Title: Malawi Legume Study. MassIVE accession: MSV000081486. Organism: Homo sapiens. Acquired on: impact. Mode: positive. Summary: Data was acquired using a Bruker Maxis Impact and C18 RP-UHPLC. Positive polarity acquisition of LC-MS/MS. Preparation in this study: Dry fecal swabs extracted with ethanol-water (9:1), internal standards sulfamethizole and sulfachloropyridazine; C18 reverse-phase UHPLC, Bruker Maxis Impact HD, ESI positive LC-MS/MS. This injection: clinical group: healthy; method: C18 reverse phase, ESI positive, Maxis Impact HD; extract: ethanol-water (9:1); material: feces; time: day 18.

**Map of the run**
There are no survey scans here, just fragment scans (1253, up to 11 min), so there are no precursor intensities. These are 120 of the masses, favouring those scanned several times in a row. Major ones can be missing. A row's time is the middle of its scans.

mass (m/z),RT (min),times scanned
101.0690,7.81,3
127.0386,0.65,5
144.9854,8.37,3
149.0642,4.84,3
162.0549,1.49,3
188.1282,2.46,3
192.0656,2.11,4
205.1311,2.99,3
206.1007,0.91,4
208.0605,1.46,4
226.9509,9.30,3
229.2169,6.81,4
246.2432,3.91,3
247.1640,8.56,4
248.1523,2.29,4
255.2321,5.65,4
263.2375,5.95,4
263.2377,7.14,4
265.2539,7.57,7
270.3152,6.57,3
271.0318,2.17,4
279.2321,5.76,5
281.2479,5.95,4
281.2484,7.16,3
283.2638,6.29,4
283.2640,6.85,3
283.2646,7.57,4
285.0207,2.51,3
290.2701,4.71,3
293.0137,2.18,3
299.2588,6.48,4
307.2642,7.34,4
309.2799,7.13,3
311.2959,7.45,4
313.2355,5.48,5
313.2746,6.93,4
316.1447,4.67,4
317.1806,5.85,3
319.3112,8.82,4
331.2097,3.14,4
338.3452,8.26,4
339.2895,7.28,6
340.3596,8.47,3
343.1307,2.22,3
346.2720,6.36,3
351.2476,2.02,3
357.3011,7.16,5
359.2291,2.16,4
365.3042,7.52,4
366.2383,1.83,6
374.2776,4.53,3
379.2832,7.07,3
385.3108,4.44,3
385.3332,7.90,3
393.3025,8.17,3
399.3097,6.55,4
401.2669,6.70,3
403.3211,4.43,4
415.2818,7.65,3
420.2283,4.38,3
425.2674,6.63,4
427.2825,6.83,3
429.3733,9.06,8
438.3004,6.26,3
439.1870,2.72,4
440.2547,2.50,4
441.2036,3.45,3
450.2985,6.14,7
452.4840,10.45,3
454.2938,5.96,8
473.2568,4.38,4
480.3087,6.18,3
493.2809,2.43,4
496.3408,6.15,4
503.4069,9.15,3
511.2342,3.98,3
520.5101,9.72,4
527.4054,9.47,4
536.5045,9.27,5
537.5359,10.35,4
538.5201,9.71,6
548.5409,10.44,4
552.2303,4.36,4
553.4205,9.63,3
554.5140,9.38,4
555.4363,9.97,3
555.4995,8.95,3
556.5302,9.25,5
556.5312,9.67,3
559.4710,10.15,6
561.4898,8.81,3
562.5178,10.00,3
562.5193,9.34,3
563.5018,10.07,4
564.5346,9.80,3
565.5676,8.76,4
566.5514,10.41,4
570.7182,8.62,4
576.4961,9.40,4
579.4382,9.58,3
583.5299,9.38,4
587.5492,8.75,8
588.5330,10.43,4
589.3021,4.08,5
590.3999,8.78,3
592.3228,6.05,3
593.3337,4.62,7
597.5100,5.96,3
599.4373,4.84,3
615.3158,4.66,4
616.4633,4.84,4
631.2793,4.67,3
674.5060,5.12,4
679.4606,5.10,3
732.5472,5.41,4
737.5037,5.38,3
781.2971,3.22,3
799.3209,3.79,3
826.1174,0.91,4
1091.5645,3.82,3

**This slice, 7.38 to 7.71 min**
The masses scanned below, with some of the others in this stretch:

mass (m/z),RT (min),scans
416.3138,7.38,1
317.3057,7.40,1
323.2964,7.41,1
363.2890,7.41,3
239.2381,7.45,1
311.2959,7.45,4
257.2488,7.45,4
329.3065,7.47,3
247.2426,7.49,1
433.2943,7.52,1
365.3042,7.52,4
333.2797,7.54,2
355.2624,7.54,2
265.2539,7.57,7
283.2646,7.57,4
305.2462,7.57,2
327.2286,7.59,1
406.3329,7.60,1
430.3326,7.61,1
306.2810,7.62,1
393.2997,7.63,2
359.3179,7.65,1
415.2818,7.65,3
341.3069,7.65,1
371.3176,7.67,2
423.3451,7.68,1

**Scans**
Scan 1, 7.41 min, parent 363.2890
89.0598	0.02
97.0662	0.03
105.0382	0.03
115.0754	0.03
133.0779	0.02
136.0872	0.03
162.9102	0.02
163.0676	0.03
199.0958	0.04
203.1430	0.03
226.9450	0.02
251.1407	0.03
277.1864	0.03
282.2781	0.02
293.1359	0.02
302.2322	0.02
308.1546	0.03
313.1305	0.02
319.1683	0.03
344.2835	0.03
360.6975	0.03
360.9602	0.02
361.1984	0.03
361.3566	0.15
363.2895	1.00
Composition C21H40NaO3+; not identified further. Another ion of the same compound would help confirm this.

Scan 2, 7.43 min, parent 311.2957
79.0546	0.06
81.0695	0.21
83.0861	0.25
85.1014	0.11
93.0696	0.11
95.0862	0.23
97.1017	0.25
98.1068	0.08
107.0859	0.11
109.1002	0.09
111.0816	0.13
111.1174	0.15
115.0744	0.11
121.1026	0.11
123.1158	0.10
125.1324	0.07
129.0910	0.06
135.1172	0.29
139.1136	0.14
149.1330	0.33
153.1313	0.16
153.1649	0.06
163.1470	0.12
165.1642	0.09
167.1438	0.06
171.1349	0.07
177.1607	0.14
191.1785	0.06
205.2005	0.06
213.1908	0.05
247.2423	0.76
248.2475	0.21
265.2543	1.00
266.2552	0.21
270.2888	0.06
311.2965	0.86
Likely formula C20H38O2 ([M+H]+, ion C20H39O2+). Confidence 0.96. Class: Fatty Acyls.
Assigned peaks:
  79.0546: C6H7+
  81.0695: C6H9+
  83.0861: C6H11+
  85.1014: C6H13+
  93.0696: C7H9+
  95.0862: C7H11+
  97.1017: C7H13+
  107.0859: C8H11+
  111.0816: C7H11O+
  111.1174: C8H15+
  115.0744: C6H11O2+
  125.1324: C9H17+
  129.0910: C7H13O2+
  135.1172: C10H15+
  149.1330: C11H17+
  153.1649: C11H21+
  165.1642: C12H21+
  167.1438: C11H19O+
  247.2423: C18H31+
  265.2543: C18H33O+
  311.2965: precursor

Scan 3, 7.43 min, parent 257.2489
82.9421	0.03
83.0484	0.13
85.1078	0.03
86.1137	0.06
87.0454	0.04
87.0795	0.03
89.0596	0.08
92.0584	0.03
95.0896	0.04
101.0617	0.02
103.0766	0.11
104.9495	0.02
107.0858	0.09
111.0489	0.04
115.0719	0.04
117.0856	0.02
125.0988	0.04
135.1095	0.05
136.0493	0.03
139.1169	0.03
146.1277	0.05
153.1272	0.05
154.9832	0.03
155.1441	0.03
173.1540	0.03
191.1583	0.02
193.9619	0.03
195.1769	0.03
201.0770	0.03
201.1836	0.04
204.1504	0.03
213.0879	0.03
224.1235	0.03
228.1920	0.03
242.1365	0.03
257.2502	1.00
Small ions: 155.1441 C10H19O+, 89.0596 C4H9O2+. Possible markers: 89.0596 (polyethylene glycol unit).

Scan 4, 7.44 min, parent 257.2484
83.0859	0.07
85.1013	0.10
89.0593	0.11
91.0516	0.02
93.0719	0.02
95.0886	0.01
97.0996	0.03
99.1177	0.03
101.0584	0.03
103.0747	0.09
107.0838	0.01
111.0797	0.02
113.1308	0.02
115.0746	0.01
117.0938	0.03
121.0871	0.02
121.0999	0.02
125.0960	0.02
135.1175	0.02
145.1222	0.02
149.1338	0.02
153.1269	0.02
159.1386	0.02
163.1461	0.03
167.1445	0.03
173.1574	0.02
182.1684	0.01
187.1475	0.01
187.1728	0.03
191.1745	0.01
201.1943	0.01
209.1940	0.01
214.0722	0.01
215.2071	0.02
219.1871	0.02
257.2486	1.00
Composition C16H33O2+; not identified further. Confidence 1.00. Class: Fatty Acyls.
Assigned peaks:
  83.0859: C6H11+
  85.1013: C6H13+
  99.1177: C7H15+
  103.0747: C5H11O2+
  111.0797: C7H11O+
  115.0746: C6H11O2+
  125.0960: C8H13O+
  135.1175: C10H15+
  145.1222: C8H17O2+
  159.1386: C9H19O2+
  257.2486: precursor

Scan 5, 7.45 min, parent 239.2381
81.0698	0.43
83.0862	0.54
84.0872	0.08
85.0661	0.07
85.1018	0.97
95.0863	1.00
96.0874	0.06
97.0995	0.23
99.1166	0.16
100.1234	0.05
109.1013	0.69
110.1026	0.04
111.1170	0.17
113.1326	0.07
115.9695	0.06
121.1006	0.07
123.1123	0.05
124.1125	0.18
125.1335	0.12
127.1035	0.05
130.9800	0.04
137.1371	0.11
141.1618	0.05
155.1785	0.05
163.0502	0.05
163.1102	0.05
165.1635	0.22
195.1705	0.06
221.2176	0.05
Composition C16H31O+; not identified further. Confidence 1.00. Class: Fatty Acyls.
Assigned peaks:
  81.0698: C6H9+
  83.0862: C6H11+
  85.1018: C6H13+
  95.0863: C7H11+
  99.1166: C7H15+
  109.1013: C8H13+
  111.1170: C8H15+
  113.1326: C8H17+
  121.1006: C9H13+
  125.1335: C9H17+
  155.1785: C11H23+
  165.1635: C12H21+

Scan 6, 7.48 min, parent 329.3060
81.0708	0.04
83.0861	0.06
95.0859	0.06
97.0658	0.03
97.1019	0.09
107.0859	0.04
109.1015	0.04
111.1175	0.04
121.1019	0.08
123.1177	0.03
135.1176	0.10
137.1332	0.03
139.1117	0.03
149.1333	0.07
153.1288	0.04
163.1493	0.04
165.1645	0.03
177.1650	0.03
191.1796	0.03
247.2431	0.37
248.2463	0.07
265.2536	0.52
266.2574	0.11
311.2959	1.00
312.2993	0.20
Level 3: related to the [M+H]+ ion of Methyl 12-hydroxyoctadecanoate, CCCCCCC(O)CCCCCCCCCCC(=O)OC, with +CH2 (+14.0157 Da). Ion C20H41O3+, neutral C20H40O3. Suggests one more CH2 (methylated form or homolog). The link is tentative.
Assigned peaks:
  81.0708: C6H9+
  83.0861: C6H11+
  95.0859: C7H11+
  97.0658: C6H9O+
  97.1019: C7H13+
  107.0859: C8H11+
  109.1015: C8H13+
  111.1175: C8H15+
  121.1019: C9H13+
  123.1177: C9H15+
  135.1176: C10H15+
  137.1332: C10H17+
  139.1117: C9H15O+
  149.1333: C11H17+
  163.1493: C12H19+
  165.1645: C12H21+
  177.1650: C13H21+
  247.2431: C18H31+
  265.2536: C18H33O+
  311.2959: C20H39O2+

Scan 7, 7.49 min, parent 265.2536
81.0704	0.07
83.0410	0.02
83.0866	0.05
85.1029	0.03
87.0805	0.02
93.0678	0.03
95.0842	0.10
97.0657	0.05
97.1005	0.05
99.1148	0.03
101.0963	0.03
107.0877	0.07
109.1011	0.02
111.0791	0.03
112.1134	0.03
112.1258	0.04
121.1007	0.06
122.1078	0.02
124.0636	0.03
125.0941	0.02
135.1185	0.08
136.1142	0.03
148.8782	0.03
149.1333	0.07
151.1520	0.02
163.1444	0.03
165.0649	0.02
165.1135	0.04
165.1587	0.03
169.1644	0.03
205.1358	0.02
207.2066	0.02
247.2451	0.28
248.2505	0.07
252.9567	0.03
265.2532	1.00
Composition C18H33O+; not identified further. A better scan would help confirm this.

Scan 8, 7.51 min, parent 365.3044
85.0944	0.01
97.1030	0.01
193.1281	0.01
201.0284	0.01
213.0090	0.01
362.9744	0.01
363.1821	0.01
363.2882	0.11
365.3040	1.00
Ion formula probably C23H41O3+. A better scan would help confirm this.

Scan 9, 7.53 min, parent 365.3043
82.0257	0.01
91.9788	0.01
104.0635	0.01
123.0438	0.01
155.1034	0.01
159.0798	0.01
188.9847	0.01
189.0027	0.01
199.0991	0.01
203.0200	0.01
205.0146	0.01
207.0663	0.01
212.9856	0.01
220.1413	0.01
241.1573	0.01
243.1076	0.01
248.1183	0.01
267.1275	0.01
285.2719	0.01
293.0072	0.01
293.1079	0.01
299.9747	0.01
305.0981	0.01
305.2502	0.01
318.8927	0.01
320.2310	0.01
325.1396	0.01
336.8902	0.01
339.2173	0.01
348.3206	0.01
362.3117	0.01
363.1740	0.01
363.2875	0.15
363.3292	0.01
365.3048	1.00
Ion formula probably C23H41O3+. A better scan would help confirm this.

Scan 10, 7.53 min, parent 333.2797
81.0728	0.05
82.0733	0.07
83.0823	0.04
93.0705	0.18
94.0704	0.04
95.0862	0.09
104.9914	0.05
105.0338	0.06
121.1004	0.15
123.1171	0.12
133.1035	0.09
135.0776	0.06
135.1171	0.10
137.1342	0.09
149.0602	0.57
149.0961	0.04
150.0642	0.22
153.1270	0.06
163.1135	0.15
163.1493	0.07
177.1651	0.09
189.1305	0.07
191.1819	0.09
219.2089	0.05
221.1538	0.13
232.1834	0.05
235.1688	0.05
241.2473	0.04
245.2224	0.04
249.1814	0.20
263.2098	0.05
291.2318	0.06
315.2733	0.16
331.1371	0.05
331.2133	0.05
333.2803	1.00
A weak lead: FA 22:4, C22H36O2, [M+H]+. Confidence 0.56.
Assigned peaks:
  93.0705: C7H9+
  95.0862: C7H11+
  105.0338: C7H5O+
  121.1004: C9H13+
  123.1171: C9H15+
  135.1171: C10H15+
  149.0602: C9H9O2+
  149.0961: C10H13O+
  153.1270: C10H17O+
  163.1493: C12H19+
  177.1651: C13H21+
  221.1538: C14H21O2+
  235.1688: C15H23O2+
  291.2318: C19H31O2+
  333.2803: precursor

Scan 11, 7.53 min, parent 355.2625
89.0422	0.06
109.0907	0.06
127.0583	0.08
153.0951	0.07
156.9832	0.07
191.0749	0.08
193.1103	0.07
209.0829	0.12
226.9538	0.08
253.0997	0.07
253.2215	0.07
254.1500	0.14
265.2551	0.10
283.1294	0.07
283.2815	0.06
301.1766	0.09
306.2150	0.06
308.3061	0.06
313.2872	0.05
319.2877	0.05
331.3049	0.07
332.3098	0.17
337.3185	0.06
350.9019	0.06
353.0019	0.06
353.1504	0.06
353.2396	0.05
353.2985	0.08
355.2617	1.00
Appears at about the same time as scan 10, and the two masses fit one molecule, C22H36O2, as [M+H]+ there and [M+Na]+ here. That would make the ion C22H36NaO2+.

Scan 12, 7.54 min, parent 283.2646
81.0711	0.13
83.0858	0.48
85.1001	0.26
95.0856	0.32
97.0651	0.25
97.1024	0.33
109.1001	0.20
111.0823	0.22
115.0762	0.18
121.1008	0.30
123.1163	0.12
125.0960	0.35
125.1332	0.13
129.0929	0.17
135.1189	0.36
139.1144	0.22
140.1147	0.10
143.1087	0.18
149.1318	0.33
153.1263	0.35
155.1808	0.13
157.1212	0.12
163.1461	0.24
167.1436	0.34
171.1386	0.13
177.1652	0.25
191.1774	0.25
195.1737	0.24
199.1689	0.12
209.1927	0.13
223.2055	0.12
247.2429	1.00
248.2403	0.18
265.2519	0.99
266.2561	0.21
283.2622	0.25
Composition C18H35O2+; not identified further. Confidence 1.00.
Assigned peaks:
  83.0858: C6H11+
  95.0856: C7H11+
  97.0651: C6H9O+
  115.0762: C6H11O2+
  121.1008: C9H13+
  123.1163: C9H15+
  125.0960: C8H13O+
  125.1332: C9H17+
  149.1318: C11H17+
  167.1436: C11H19O+
  171.1386: C10H19O2+
  195.1737: C13H23O+
  199.1689: C12H23O2+
  223.2055: C15H27O+
  247.2429: C18H31+
  265.2519: C18H33O+
  283.2622: precursor

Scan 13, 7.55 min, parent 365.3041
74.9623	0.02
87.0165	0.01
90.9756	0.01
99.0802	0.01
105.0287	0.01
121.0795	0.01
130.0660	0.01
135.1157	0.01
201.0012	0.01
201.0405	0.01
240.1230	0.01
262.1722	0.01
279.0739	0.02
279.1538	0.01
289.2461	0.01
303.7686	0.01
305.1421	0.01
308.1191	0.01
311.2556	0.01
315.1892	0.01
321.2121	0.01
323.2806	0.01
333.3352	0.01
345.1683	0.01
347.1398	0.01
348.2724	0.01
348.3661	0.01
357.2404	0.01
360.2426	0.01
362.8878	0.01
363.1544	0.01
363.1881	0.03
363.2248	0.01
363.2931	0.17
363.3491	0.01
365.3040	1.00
Ion formula probably C23H41O3+. A better scan would help confirm this.

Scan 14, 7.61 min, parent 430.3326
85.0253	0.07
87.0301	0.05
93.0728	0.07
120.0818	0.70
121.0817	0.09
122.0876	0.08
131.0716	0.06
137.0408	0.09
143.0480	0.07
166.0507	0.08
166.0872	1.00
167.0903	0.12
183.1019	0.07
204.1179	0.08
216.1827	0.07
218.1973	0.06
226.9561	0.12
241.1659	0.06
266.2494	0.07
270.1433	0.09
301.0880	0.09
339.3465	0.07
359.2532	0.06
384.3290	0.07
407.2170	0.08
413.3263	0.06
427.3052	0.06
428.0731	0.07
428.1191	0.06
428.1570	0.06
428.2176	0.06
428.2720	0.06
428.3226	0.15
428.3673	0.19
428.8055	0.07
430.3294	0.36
Composition C27H44NO3+; not identified further. Confidence 0.99.
Assigned peaks:
  120.0818: C8H10N+
  166.0507: C8H8NO3+
  166.0872: C9H12NO2+
  183.1019: C10H15O3+
  266.2494: C17H32NO+
  384.3290: C26H42NO+
  430.3294: precursor

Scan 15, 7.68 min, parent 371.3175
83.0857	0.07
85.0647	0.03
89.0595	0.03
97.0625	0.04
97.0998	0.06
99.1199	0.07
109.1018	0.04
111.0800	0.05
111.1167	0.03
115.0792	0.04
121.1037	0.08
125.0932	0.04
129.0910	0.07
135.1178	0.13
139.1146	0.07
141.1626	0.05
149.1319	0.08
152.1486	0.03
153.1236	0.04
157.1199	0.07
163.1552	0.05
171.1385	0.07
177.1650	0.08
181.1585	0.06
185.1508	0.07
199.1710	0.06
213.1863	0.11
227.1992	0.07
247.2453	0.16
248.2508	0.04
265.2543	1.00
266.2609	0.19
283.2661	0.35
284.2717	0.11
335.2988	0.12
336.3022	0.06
Likely formula C22H42O4 ([M+H]+, ion C22H43O4+). Confidence 0.96. Class: Fatty Acyls.
Ranked candidates for C22H42O4 [M+H]+:
  12-butanoyloxyoctadecanoic acid, CCCCCCC(CCCCCCCCCCC(=O)O)OC(=O)CCC, p=0.09
  9-butanoyloxyoctadecanoic acid, CCCCCCCCCC(CCCCCCCC(=O)O)OC(=O)CCC, p=0.06
  something else, p=0.85
Assigned peaks:
  83.0857: C6H11+
  109.1018: C8H13+
  111.0800: C7H11O+
  129.0910: C7H13O2+
  135.1178: C10H15+
  149.1319: C11H17+
  171.1385: C10H19O2+
  177.1650: C13H21+
  181.1585: C12H21O+
  213.1863: C13H25O2+
  265.2543: C18H33O+

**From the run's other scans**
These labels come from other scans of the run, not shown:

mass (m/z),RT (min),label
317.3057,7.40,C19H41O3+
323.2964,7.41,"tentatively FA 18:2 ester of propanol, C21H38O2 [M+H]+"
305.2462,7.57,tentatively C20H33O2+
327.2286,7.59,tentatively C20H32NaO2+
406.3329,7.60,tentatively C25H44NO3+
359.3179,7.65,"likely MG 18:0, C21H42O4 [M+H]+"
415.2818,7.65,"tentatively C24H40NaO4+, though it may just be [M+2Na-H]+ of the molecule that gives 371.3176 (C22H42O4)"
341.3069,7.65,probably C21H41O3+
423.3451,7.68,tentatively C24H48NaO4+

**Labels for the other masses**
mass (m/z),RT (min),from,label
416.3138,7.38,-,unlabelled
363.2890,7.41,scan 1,probably C21H40NaO3+
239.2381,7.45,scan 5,C16H31O+
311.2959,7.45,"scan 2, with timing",probably [M+H-H2O]+ of the molecule that gives 329.3065 (C20H40O3)
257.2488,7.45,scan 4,C16H33O2+
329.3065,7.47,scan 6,probably C20H40O3 [M+H]+
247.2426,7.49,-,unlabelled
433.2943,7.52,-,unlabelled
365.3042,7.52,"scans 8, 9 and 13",tentatively C23H41O3+
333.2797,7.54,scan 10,"tentatively FA 22:4, C22H36O2 [M+H]+"
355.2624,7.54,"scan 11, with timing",probably [M+Na]+ of the molecule that gives 333.2797 (tentatively FA 22:4)
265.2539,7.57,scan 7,probably C18H33O+
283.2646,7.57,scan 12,C18H35O2+
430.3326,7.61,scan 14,C27H44NO3+
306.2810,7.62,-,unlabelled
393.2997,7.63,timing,probably [M+Na]+ of the molecule that gives 371.3176 (C22H42O4)
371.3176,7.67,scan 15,probably C22H42O4 [M+H]+

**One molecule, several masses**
- At 7.47 min, 2 masses probably come from one molecule, C20H40O3: 329.3065 [M+H]+ and 311.2959 [M+H-H2O]+.
- At 7.54 min, 2 masses probably come from one molecule, tentatively FA 22:4 (C22H36O2): 333.2797 [M+H]+ and 355.2624 [M+Na]+.
- At 7.67 min, 2 masses probably come from one molecule, C22H42O4: 371.3176 [M+H]+ and 393.2997 [M+Na]+.